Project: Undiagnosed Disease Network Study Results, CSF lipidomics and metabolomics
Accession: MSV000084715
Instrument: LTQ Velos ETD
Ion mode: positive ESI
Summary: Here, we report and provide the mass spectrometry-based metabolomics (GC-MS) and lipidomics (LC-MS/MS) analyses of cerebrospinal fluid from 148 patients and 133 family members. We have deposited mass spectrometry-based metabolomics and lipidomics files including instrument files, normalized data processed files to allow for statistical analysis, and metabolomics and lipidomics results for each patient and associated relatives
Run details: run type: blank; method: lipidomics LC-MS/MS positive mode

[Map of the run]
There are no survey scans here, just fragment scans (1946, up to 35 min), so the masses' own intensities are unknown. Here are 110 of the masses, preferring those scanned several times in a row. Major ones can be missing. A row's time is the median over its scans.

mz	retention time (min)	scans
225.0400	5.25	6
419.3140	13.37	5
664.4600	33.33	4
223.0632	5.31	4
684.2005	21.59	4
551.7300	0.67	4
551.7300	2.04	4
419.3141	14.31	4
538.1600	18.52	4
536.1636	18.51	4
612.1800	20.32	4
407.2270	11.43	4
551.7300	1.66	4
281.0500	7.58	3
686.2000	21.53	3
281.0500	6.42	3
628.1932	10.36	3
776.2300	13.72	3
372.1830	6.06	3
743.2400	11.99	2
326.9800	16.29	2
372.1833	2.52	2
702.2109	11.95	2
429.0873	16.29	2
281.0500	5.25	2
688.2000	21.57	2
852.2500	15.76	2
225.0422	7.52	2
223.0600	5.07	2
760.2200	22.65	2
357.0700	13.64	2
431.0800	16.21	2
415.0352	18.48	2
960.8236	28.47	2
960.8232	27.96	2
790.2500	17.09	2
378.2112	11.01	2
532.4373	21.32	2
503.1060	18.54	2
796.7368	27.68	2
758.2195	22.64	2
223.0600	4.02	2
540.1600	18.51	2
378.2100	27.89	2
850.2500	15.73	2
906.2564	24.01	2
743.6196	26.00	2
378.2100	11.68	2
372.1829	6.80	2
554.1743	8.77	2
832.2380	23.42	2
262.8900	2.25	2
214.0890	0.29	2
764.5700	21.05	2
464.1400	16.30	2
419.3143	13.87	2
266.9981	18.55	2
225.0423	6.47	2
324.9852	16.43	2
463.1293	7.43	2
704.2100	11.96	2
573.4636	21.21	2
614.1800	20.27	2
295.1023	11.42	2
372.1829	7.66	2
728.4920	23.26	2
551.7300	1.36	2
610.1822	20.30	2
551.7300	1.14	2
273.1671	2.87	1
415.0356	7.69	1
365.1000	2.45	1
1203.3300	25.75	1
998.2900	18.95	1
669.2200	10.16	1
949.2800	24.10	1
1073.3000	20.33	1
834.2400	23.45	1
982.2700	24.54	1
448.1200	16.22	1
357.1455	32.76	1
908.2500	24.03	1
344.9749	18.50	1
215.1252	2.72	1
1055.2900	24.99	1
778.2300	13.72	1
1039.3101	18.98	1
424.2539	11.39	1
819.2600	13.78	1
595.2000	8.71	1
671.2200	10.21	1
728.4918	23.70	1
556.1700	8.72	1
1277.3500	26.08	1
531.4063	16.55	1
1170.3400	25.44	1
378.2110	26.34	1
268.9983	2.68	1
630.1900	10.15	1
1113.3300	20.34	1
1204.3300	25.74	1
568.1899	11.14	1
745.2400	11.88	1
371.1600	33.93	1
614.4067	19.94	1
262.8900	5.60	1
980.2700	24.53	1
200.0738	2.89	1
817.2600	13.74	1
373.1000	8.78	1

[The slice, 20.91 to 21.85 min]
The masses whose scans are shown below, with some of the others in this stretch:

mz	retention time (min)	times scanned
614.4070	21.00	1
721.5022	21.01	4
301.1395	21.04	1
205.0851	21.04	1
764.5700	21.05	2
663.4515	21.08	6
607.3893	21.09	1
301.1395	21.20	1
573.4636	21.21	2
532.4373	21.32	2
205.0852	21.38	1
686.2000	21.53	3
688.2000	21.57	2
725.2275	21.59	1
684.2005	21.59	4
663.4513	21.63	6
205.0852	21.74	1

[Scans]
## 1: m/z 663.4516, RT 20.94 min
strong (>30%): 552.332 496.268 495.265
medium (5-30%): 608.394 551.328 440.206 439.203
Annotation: [M+H]+ of C42H63O4P; best candidate, uncertain: Tris(2,4-di-tert-butylphenyl)phosphate, CC(C)(C)c1ccc(OP(=O)(Oc2ccc(C(C)(C)C)cc2C(C)(C)C)Oc2ccc(C(C)(C)C)cc2C(C)(C)C)c(C(C)(C)C)c1. Confidence 0.69.
Ranked candidates for C42H63O4P [M+H]+:
  Tris(2,4-di-tert-butylphenyl)phosphate, CC(C)(C)c1ccc(OP(=O)(Oc2ccc(C(C)(C)C)cc2C(C)(C)C)Oc2ccc(C(C)(C)C)cc2C(C)(C)C)c(C(C)(C)C)c1 (69%)
  not listed (31%)
Fragment ions:
  439.203 C26H32O4P+
  495.265 C30H40O4P+ loss of C12H24
  551.328 C34H48O4P+ loss of C8H16

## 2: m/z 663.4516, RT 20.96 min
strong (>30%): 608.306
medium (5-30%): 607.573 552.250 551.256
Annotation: The ion is C42H64O4P+. A better scan would help confirm this. Much of the strong signal is not assigned to this ion.

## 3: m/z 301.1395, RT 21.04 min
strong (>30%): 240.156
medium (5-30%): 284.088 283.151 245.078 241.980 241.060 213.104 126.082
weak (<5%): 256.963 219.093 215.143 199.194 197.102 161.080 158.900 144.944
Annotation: Best ion formula, uncertain: C16H22NaO4+. A better scan would help confirm this.

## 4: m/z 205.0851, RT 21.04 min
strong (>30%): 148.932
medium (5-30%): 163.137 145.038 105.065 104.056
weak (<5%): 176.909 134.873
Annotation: Best ion formula, uncertain: C12H13O3+. A better scan would help confirm this. Much of the strong signal is not assigned to this ion.

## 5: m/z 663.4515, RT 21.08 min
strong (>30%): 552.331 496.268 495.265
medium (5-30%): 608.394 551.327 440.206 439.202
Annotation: [M+H]+ of C42H63O4P; best candidate, uncertain: Tris(2,4-di-tert-butylphenyl)phosphate, CC(C)(C)c1ccc(OP(=O)(Oc2ccc(C(C)(C)C)cc2C(C)(C)C)Oc2ccc(C(C)(C)C)cc2C(C)(C)C)c(C(C)(C)C)c1.

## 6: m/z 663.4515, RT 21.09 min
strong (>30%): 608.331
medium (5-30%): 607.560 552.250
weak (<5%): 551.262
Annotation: The ion is C42H64O4P+. A better scan would help confirm this. Much of the strong signal is not assigned to this ion.

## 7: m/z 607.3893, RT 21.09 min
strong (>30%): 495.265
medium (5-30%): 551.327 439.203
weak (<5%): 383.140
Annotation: C38H56O4P+; most likely C38H55O4P as [M+H]+. No structure assigned. A better scan would help confirm this. Confidence 0.82.
Ranked candidates for C38H55O4P [M+H]+:
  CC(C)(C)c1ccc(OP(=O)(Oc2ccc(C(C)(C)C)cc2C(C)(C)C)Oc2ccc(C(C)(C)C)cc2C(C)(C)C)cc1 (in silico) (13%)
  (2-tert-butylphenyl) bis(2,4-ditert-butylphenyl) phosphate, CC(C)(C)c1ccc(OP(=O)(Oc2ccccc2C(C)(C)C)Oc2ccc(C(C)(C)C)cc2C(C)(C)C)c(C(C)(C)C)c1 (3%)
  not listed (84%)
Fragment ions:
  439.203 C26H32O4P+ loss of C12H24
  495.265 C30H40O4P+ loss of C8H16
  551.327 C34H48O4P+ loss of C4H8

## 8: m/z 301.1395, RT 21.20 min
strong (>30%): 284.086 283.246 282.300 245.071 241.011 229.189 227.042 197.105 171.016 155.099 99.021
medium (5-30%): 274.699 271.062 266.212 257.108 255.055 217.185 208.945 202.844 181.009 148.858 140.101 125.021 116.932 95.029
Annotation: The ion is C16H22NaO4+. This ion alone may not settle the call.

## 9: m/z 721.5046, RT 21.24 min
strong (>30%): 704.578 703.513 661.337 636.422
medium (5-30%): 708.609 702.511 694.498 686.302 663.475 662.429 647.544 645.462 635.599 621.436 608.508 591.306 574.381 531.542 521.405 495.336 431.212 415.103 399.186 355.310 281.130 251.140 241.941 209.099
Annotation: Neutral losses: HCN to 694.498, C3H9N to 662.429.

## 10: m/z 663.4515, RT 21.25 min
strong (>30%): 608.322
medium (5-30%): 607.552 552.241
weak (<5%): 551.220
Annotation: The ion is C42H64O4P+. A better scan would help confirm this. Much of the strong signal is not assigned to this ion.

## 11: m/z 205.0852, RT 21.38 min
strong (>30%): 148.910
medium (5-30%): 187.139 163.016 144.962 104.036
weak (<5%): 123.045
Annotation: Best ion formula, uncertain: C12H13O3+. A better scan would help confirm this. Much of the strong signal is not assigned to this ion.

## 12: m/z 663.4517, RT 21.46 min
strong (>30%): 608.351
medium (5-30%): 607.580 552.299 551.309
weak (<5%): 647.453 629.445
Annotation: The ion is C42H64O4P+. A better scan would help confirm this. Much of the strong signal is not assigned to this ion.

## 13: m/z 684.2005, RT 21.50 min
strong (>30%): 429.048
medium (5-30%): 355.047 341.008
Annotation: Likely siloxane background ion. A better scan would help confirm this. Confidence 0.93.

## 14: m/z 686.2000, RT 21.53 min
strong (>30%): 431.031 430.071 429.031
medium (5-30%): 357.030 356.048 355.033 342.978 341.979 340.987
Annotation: Likely siloxane background ion. A better scan would help confirm this. Confidence 0.93.

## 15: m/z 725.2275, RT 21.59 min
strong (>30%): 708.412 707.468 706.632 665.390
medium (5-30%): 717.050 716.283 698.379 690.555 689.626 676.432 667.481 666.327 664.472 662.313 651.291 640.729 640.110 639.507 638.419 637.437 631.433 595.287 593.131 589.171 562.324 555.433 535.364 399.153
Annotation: Best ion formula, uncertain: C33H41O18+. A better scan would help confirm this. Much of the strong signal is not assigned to this ion.

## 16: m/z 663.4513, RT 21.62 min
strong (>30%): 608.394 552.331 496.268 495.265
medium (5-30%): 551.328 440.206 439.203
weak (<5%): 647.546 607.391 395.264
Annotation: [M+H]+ of C42H63O4P; best candidate, uncertain: Tris(2,4-di-tert-butylphenyl)phosphate, CC(C)(C)c1ccc(OP(=O)(Oc2ccc(C(C)(C)C)cc2C(C)(C)C)Oc2ccc(C(C)(C)C)cc2C(C)(C)C)c(C(C)(C)C)c1.

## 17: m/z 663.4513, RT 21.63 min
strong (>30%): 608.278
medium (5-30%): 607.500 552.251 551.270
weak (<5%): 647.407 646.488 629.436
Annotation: The ion is C42H64O4P+. A better scan would help confirm this. Much of the strong signal is not assigned to this ion.

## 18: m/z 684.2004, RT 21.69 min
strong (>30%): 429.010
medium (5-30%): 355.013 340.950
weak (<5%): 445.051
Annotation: Likely siloxane background ion. A better scan would help confirm this. Confidence 0.93.

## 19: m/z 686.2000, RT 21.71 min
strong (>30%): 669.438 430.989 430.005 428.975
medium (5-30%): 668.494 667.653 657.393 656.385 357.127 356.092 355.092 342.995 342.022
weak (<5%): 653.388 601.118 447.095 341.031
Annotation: Likely siloxane background ion. A better scan would help confirm this. Confidence 0.93.

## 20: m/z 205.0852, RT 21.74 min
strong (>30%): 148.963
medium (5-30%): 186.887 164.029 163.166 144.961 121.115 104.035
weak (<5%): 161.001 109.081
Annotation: The ion is C12H13O3+. A better scan would help confirm this. Much of the strong signal is not assigned to this ion.

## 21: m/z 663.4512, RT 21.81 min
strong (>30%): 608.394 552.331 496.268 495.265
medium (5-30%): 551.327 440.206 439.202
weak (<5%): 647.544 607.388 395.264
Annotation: [M+H]+ of C42H63O4P; best candidate, uncertain: Tris(2,4-di-tert-butylphenyl)phosphate, CC(C)(C)c1ccc(OP(=O)(Oc2ccc(C(C)(C)C)cc2C(C)(C)C)Oc2ccc(C(C)(C)C)cc2C(C)(C)C)c(C(C)(C)C)c1.

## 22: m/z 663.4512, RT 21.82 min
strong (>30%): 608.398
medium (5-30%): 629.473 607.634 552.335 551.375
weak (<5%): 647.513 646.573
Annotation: [M+H]+ of C42H63O4P, probably Tris(2,4-di-tert-butylphenyl)phosphate, CC(C)(C)c1ccc(OP(=O)(Oc2ccc(C(C)(C)C)cc2C(C)(C)C)Oc2ccc(C(C)(C)C)cc2C(C)(C)C)c(C(C)(C)C)c1. A better scan would help confirm this. Confidence 0.77.
Ranked candidates for C42H63O4P [M+H]+:
  Tris(2,4-di-tert-butylphenyl)phosphate, CC(C)(C)c1ccc(OP(=O)(Oc2ccc(C(C)(C)C)cc2C(C)(C)C)Oc2ccc(C(C)(C)C)cc2C(C)(C)C)c(C(C)(C)C)c1 (77%)
  not listed (23%)

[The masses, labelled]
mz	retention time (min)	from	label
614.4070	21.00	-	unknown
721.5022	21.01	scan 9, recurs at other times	unknown (perhaps background, or a peak's tail)
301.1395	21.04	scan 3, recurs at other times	tentatively C16H22NaO4+ (perhaps background, or a peak's tail)
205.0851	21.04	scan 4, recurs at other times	tentatively C12H13O3+ (the spectrum may be mixed) (perhaps background, or a peak's tail)
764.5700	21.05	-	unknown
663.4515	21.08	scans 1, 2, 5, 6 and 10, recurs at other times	tentatively Tris(2,4-di-tert-butylphenyl)phosphate, C42H63O4P [M+H]+, usually a lab contaminant (perhaps background, or a peak's tail)
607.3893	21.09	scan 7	probably C38H55O4P [M+H]+
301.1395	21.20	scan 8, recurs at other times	probably C16H22NaO4+ (perhaps background, or a peak's tail)
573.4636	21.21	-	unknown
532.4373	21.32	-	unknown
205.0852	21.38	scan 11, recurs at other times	tentatively C12H13O3+ (the spectrum may be mixed) (perhaps background, or a peak's tail)
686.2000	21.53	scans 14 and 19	probably a siloxane background ion
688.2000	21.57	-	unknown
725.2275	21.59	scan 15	tentatively C33H41O18+ (the spectrum may be mixed)
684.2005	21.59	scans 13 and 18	probably a siloxane background ion
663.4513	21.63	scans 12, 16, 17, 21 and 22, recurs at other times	likely Tris(2,4-di-tert-butylphenyl)phosphate, C42H63O4P [M+H]+, usually a lab contaminant (perhaps background, or a peak's tail)
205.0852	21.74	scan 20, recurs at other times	probably C12H13O3+ (the spectrum may be mixed) (perhaps background, or a peak's tail)